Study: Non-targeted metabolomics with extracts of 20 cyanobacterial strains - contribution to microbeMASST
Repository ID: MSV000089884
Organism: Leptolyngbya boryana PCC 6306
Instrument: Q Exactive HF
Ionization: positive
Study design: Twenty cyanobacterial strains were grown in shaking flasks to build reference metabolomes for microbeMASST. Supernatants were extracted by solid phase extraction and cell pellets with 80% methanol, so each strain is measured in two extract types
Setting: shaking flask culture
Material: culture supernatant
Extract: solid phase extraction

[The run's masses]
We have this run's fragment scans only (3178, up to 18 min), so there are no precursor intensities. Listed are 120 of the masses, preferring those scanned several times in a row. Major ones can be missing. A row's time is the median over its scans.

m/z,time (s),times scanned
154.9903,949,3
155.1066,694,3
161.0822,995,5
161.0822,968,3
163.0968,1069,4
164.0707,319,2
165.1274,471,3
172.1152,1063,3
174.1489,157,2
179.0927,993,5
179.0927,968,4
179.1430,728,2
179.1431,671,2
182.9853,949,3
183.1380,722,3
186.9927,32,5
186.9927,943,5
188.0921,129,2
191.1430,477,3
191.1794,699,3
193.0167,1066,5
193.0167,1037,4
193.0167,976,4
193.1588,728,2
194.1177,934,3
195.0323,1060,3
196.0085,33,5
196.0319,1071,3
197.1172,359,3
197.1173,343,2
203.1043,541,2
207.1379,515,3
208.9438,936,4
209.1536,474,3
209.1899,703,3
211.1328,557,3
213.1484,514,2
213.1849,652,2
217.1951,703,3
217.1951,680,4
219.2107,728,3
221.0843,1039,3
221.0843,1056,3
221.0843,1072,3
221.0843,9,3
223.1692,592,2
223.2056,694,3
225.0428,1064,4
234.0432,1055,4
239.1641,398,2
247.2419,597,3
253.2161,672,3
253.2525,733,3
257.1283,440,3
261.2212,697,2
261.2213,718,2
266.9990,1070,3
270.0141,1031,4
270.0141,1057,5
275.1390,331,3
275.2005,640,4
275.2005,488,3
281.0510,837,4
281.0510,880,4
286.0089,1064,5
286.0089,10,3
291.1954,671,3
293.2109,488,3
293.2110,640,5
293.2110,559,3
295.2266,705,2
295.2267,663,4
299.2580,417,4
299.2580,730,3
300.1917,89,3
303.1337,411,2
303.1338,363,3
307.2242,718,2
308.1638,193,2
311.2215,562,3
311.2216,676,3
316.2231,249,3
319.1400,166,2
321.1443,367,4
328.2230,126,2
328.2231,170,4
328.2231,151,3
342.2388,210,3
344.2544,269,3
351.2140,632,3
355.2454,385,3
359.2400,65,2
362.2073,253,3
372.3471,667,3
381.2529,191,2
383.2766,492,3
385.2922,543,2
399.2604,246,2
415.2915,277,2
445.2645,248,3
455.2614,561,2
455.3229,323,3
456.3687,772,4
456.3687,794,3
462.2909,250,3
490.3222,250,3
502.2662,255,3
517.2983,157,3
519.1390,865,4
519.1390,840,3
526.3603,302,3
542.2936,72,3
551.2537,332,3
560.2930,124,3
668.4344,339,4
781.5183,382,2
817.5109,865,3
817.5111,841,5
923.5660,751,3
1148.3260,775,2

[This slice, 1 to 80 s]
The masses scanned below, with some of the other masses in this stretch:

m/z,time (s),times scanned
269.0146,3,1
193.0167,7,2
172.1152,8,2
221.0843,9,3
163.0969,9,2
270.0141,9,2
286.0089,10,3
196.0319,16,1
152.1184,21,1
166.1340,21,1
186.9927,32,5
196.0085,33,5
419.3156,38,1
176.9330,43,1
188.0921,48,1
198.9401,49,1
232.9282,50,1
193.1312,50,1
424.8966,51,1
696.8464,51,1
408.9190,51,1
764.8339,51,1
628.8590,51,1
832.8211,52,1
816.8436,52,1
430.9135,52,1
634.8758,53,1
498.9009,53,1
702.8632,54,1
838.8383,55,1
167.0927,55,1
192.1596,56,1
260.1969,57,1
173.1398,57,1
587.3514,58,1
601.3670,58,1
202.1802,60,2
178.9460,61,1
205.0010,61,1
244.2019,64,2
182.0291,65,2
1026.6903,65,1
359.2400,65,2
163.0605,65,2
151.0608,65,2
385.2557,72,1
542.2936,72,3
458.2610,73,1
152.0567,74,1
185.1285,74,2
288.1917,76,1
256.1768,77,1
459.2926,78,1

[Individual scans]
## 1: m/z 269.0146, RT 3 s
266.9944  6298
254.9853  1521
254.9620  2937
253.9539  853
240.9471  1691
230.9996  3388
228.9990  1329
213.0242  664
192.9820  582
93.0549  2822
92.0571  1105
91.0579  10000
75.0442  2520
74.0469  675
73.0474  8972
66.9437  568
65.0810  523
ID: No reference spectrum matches. No formula scored well.

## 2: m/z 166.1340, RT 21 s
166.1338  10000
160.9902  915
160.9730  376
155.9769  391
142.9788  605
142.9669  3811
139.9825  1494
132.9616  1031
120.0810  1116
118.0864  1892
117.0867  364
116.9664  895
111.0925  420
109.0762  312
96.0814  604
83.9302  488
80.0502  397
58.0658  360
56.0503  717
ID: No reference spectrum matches. No formula scored well. Small ions: 120.0810 C8H10N+, 111.0925 C6H11N2+, 109.0762 C6H9N2+, 96.0814 C6H10N+.

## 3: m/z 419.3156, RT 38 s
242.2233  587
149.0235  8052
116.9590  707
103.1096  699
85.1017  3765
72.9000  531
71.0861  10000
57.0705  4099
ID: Formula C26H42O4 ([M+H]+), rings plus double bonds: 6. No structure assigned.
Fragment ions:
- 149.0235 C8H5O3+
- 85.1017 C6H13+
- 71.0861 C5H11+
- 57.0705 C4H9+

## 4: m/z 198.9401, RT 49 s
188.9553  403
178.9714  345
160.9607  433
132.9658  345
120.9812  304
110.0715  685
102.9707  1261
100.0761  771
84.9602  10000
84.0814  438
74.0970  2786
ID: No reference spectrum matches. No formula scored well.

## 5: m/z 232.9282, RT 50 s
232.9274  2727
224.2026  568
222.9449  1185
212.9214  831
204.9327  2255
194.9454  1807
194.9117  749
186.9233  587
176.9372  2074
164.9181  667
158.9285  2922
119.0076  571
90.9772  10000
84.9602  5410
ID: Reads as inorganic or metal-containing ion.

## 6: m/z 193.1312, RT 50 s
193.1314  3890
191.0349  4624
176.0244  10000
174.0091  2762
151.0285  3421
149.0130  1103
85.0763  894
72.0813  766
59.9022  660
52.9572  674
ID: The ion is C9H18N2NaO+. This ion alone may not settle the call.

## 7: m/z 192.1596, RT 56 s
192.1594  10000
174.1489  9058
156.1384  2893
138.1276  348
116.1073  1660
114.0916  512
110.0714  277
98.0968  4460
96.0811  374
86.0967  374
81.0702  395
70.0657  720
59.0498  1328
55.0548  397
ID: [M+H]+, C9H21NO3, C(C)(O)CN(CC(C)O)CC(C)O, Triisopropanolamine [level 2] Regioisomers cannot be ruled out by MS2.
Fragment ions:
- 192.1594 C9H22NO3+ (precursor)
- 174.1489 C9H20NO2+ (loss of H2O)
- 156.1384 C9H18NO+ (loss of 2 H2O)
- 138.1276 C9H16N+ (loss of 3 H2O)
- 116.1073 C6H14NO+ (loss of C3H8O2)
- 114.0916 C6H12NO+
- 98.0968 C6H12N+
- 96.0811 C6H10N+
- 81.0702 C6H9+
- 59.0498 C3H7O+

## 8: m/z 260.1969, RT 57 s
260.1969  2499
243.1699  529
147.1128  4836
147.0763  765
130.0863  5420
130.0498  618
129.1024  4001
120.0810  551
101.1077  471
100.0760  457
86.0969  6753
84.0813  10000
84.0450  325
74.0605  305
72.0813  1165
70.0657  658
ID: C12H26N3O3+; most likely C12H25N3O3 as [M+H]+. No structure assigned. Likely class: Carboxylic acids and derivatives.
Fragment ions:
- 260.1969 C12H26N3O3+ (precursor)
- 147.1128 C6H15N2O2+
- 147.0763 C5H11N2O3+
- 130.0863 C6H12NO2+
- 130.0498 C5H8NO3+
- 129.1024 C6H13N2O+
- 120.0810 C8H10N+
- 101.1077 C5H13N2+
- 100.0760 C5H10NO+
- 86.0969 C5H12N+
- 84.0813 C5H10N+
- 72.0813 C4H10N+
- 70.0657 C4H8N+
Structure candidates for C12H25N3O3 [M+H]+, most likely first:
- isoleucyl-lysine, CCC(C)C(N)C(=O)NC(CCCCN)C(=O)O 0.20
- leucyllysine, CC(C)CC(N)C(=O)NC(CCCCN)C(=O)O 0.12
- none of these 0.68

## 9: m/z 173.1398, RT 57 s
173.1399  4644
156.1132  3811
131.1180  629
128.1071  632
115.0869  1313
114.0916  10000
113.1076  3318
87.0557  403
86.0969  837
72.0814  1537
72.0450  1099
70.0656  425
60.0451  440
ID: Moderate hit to Acetylagmatine, C(N)(N)=NCCCCNC(C)=O; C7H16N4O as [M+H]+. The formula is firmer than the structure.
Fragment ions:
- 173.1399 C7H17N4O+ (precursor)
- 156.1132 C7H14N3O+ (loss of NH3)
- 131.1180 C6H15N2O+ (loss of CH2N2)
- 115.0869 C5H11N2O+ (loss of C2H6N2)
- 114.0916 C6H12NO+ (loss of CH5N3)
- 113.1076 C6H13N2+ (loss of CH4N2O)

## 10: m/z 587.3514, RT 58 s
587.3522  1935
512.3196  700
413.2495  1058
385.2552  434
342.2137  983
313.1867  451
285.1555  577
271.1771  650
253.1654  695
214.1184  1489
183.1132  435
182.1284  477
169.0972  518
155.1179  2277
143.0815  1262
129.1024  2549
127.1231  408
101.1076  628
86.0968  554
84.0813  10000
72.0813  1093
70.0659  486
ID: C25H47N8O8+; most likely C25H46N8O8 as [M+H]+. No structure assigned. Likely class: Carboxylic acids and derivatives.
Fragment ions:
- 587.3522 C25H47N8O8+ (precursor)
- 512.3196 C23H42N7O6+ (loss of C2H5NO2)
- 385.2552 C16H37N2O8+
- 313.1867 C13H29O8+
- 285.1555 C11H25O8+
- 271.1771 C12H23N4O3+
- 253.1654 C11H25O6+
- 214.1184 C9H16N3O3+
- 183.1132 C9H15N2O2+
- 182.1284 C9H16N3O+
- 169.0972 C8H13N2O2+
- 155.1179 C8H15N2O+
- 143.0815 C6H11N2O2+
- 129.1024 C6H13N2O+
- 127.1231 C7H15N2+
- 101.1076 C5H13N2+
- 86.0968 C5H12N+
- 84.0813 C5H10N+
- 72.0813 C4H10N+
- 70.0659 C4H8N+

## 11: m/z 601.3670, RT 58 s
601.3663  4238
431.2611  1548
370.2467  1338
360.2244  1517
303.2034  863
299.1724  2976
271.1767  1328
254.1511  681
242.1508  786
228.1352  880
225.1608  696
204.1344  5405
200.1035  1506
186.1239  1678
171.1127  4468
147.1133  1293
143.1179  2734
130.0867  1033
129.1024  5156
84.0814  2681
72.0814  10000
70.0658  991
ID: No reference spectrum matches. No formula scored well. Small ions: 147.1133 C6H15N2O2+, 143.1179 C7H15N2O+, 130.0867 C6H12NO2+, 129.1024 C6H13N2O+, 84.0814 C5H10N+, 72.0814 C4H10N+, 70.0658 C4H8N+.

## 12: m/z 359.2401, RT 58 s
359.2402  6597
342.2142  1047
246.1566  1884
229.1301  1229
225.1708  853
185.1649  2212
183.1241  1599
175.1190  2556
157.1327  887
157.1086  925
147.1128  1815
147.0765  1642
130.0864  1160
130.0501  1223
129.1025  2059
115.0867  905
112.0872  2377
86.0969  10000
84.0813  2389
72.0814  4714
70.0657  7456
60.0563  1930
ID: C15H31N6O4+; most likely C15H30N6O4 as [M+H]+. No structure assigned. Likely class: Polypeptides.
Fragment ions:
- 359.2402 C15H31N6O4+ (precursor)
- 342.2142 C15H28N5O4+ (loss of NH3)
- 246.1566 C9H20N5O3+
- 229.1301 C9H17N4O3+
- 225.1708 C11H21N4O+
- 185.1649 C10H21N2O+
- 183.1241 C8H15N4O+
- 175.1190 C6H15N4O2+
- 157.1086 C6H13N4O+
- 147.1128 C6H15N2O2+
- 147.0765 C5H11N2O3+
- 130.0864 C6H12NO2+
- 130.0501 C5H8NO3+
- 129.1025 C6H13N2O+
- 115.0867 C5H11N2O+
- 112.0872 C5H10N3+
- 86.0969 C5H12N+
- 84.0813 C5H10N+
- 72.0814 C4H10N+
- 70.0657 C4H8N+
Structure candidates for C15H30N6O4 [M+H]+, most likely first:
- Arg-Leu-Ala, CC(C)CC(NC(=O)C(N)CCCN=C(N)N)C(=O)NC(C)C(=O)O 0.16
- Arg-Ile-Ala, CCC(C)C(NC(=O)C(N)CCCN=C(N)N)C(=O)NC(C)C(=O)O 0.09
- none of these 0.75

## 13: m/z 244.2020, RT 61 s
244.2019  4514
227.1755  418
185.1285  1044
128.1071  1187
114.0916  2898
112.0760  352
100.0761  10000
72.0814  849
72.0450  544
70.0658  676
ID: C12H26N3O2+; most likely C12H25N3O2 as [M+H]+. No structure assigned. Likely class: Carboxylic acids and derivatives.
Fragment ions:
- 244.2019 C12H26N3O2+ (precursor)
- 227.1755 C12H23N2O2+ (loss of NH3)
- 185.1285 C9H17N2O2+ (loss of C3H9N)
- 128.1071 C7H14NO+
- 114.0916 C6H12NO+
- 100.0761 C5H10NO+
- 72.0814 C4H10N+
- 72.0450 C3H6NO+
- 70.0658 C4H8N+
Structure candidates for C12H25N3O2 [M+H]+, most likely first:
- CCC(=O)NCCCCNCCCNC(C)=O (in silico) 0.17
- CCC(=O)NCCCNCCCCNC(C)=O (in silico) 0.04
- none of these 0.79

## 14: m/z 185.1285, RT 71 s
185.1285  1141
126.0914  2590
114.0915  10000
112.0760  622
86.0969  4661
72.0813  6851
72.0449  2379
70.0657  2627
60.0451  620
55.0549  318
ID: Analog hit: a known compound | CCCC(=O)NCCCCNC(C)=O | [M+H]+ | delta -16.0313 | -CH4. Formula C9H16N2O2, [M+H]+. The scaffold is a hypothesis.
Fragment ions:
- 185.1285 C9H17N2O2+ (precursor)
- 126.0914 C7H12NO+ (loss of C2H5NO)
- 114.0915 C6H12NO+ (loss of C3H5NO)
- 112.0760 C6H10NO+ (loss of C3H7NO)
- 86.0969 C5H12N+ (loss of C4H5NO2)
- 72.0813 C4H10N+
- 72.0449 C3H6NO+
- 70.0657 C4H8N+
- 60.0451 C2H6NO+

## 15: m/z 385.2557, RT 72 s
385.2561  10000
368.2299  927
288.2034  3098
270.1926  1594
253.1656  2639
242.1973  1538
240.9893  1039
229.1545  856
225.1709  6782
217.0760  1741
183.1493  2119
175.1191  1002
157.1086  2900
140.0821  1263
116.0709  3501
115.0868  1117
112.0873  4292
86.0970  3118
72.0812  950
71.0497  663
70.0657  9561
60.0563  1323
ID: C17H33N6O4+; most likely C17H32N6O4 as [M+H]+. No structure assigned. Likely class: Carboxylic acids and derivatives.
Fragment ions:
- 385.2561 C17H33N6O4+ (precursor)
- 368.2299 C17H30N5O4+ (loss of NH3)
- 288.2034 C12H26N5O3+ (loss of C5H7NO)
- 270.1926 C12H24N5O2+
- 242.1973 C11H24N5O+
- 229.1545 C11H21N2O3+
- 225.1709 C11H21N4O+
- 183.1493 C10H19N2O+
- 175.1191 C6H15N4O2+
- 157.1086 C6H13N4O+
- 140.0821 C6H10N3O+
- 116.0709 C5H10NO2+
- 115.0868 C5H11N2O+
- 112.0873 C5H10N3+
- 86.0970 C5H12N+
- 72.0812 C4H10N+
- 71.0497 C4H7O+
- 70.0657 C4H8N+
Structure candidates for C17H32N6O4 [M+H]+, most likely first:
- Arg-Ile-Pro, CCC(C)C(NC(=O)C(N)CCCN=C(N)N)C(=O)N1CCCC1C(=O)O 0.11
- none of these 0.89

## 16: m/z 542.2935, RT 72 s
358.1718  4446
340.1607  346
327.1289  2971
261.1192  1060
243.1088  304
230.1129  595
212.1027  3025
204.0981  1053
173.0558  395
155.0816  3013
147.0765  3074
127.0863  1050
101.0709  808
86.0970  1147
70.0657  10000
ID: C23H40N7O8+; most likely C23H39N7O8 as [M+H]+. No structure assigned. Likely class: Polypeptides.
Fragment ions:
- 327.1289 C11H17N7O5+•
- 261.1192 C9H17N4O5+
- 212.1027 C9H14N3O3+
- 204.0981 C7H14N3O4+
- 155.0816 C7H11N2O2+
- 147.0765 C5H11N2O3+
- 127.0863 C6H11N2O+
- 101.0709 C4H9N2O+
- 86.0970 C5H12N+
- 70.0657 C4H8N+

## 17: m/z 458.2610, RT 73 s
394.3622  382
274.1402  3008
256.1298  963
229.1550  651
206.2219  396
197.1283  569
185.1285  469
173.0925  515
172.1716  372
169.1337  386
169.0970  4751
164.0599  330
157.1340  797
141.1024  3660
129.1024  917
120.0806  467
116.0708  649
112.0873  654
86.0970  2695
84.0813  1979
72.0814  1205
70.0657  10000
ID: C20H36N5O7+; most likely C20H35N5O7 as [M+H]+. No structure assigned. Likely class: Polypeptides.
Fragment ions:
- 274.1402 C11H20N3O5+
- 256.1298 C11H18N3O4+
- 229.1550 C11H21N2O3+
- 197.1283 C10H17N2O2+
- 185.1285 C9H17N2O2+
- 173.0925 C7H13N2O3+
- 169.0970 C8H13N2O2+
- 157.1340 C8H17N2O+
- 141.1024 C7H13N2O+
- 129.1024 C6H13N2O+
- 120.0806 C8H10N+
- 116.0708 C5H10NO2+
- 112.0873 C5H10N3+
- 86.0970 C5H12N+
- 84.0813 C5H10N+
- 72.0814 C4H10N+
- 70.0657 C4H8N+

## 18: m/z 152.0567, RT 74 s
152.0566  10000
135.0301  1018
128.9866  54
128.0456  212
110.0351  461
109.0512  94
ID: The ion is C5H6N5O+. Likely class: Imidazopyrimidines.
Fragment ions:
- 152.0566 C5H6N5O+ (precursor)
- 135.0301 C5H3N4O+ (loss of NH3)
- 110.0351 C4H4N3O+ (loss of CH2N2)
- 109.0512 C4H5N4+ (loss of HNCO)

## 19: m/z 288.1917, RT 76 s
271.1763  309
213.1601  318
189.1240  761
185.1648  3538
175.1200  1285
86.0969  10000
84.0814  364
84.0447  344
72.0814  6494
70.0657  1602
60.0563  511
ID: [M+H]+ of C13H25N3O4; a weak lead is Ile-Val-Gly, CCC(C)C(N)C(=O)NC(C(=O)NCC(=O)O)C(C)C or something close to it. Likely class: Polypeptides.
Fragment ions:
- 189.1240 C8H17N2O3+ (loss of C5H9NO)
- 185.1648 C10H21N2O+
- 86.0969 C5H12N+
- 72.0814 C4H10N+
- 70.0657 C4H8N+
Structure candidates for C13H25N3O4 [M+H]+, most likely first:
- Ile-Val-Gly, CCC(C)C(N)C(=O)NC(C(=O)NCC(=O)O)C(C)C 0.43
- Val-Ile-Gly, CCC(C)C(NC(=O)C(N)C(C)C)C(=O)NCC(=O)O 0.04
- none of these 0.53

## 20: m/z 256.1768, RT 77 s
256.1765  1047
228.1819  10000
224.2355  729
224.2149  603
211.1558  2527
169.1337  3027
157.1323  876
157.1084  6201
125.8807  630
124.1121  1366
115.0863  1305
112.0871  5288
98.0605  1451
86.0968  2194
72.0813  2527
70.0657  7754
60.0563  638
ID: Best ion formula, uncertain: C11H22N5O2+. Likely class: Carboxylic acids and derivatives.
Fragment ions:
- 256.1765 C11H22N5O2+ (precursor)
- 228.1819 C10H22N5O+ (loss of CO)
- 211.1558 C10H19N4O+ (loss of CH3NO)
- 169.1337 C9H17N2O+ (loss of C2H5N3O)
- 157.1084 C6H13N4O+ (loss of C5H9NO)
- 124.1121 C8H14N+
- 115.0863 C5H11N2O+
- 112.0871 C5H10N3+
- 98.0605 C5H8NO+
- 86.0968 C5H12N+
- 72.0813 C4H10N+
- 70.0657 C4H8N+

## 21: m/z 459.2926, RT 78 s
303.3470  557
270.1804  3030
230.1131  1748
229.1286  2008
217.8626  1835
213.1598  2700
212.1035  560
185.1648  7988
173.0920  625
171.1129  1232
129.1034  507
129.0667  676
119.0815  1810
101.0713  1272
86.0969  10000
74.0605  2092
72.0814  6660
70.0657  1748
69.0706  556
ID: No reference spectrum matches. No formula scored well. Small ions: 171.1129 C8H15N2O2+, 129.0667 C5H9N2O2+, 119.0815 C4H11N2O2+, 101.0713 C4H9N2O+, 86.0969 C5H12N+, 74.0605 C3H8NO+, 72.0814 C4H10N+, 70.0657 C4H8N+.

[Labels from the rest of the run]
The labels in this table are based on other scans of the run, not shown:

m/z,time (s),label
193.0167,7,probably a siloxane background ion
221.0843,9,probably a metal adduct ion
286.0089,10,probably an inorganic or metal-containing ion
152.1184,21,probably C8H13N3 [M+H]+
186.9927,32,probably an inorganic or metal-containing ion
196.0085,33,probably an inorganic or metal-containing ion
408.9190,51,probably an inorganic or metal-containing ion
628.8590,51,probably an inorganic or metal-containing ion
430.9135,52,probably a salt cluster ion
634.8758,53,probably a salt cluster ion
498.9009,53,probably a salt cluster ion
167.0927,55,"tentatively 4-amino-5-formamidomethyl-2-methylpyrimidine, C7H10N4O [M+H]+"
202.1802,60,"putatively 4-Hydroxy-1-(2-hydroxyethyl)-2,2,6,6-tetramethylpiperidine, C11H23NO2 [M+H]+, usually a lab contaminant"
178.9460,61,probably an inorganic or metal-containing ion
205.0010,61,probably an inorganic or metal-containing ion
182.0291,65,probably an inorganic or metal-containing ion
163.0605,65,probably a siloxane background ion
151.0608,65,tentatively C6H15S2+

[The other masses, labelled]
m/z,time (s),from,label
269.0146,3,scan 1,unknown
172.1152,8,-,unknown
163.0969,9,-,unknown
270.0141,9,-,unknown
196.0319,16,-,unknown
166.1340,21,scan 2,unknown
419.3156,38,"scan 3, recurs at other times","probably C26H42O4 [M+H]+ (perhaps background, or a peak's tail)"
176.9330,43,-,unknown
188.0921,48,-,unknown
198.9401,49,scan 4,unknown
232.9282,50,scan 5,probably an inorganic or metal-containing ion
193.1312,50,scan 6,probably C9H18N2NaO+
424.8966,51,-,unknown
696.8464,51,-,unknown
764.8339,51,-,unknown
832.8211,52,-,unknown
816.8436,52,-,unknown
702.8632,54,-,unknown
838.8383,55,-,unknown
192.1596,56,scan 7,"putatively Triisopropanolamine, C9H21NO3 [M+H]+, usually a lab contaminant"
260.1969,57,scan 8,probably C12H25N3O3 [M+H]+
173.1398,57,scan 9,"tentatively Acetylagmatine or an isomer, C7H16N4O [M+H]+"
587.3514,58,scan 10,probably C25H46N8O8 [M+H]+
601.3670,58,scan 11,unknown
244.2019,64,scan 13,probably C12H25N3O2 [M+H]+
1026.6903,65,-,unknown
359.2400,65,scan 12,probably C15H30N6O4 [M+H]+
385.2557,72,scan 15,probably C17H32N6O4 [M+H]+
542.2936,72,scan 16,probably C23H39N7O8 [M+H]+
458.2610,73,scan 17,probably C20H35N5O7 [M+H]+
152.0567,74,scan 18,C5H6N5O+
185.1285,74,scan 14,probably C9H16N2O2 [M+H]+
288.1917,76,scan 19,"tentatively Ile-Val-Gly or an isomer, C13H25N3O4 [M+H]+"
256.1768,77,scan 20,tentatively C11H22N5O2+
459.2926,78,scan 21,unknown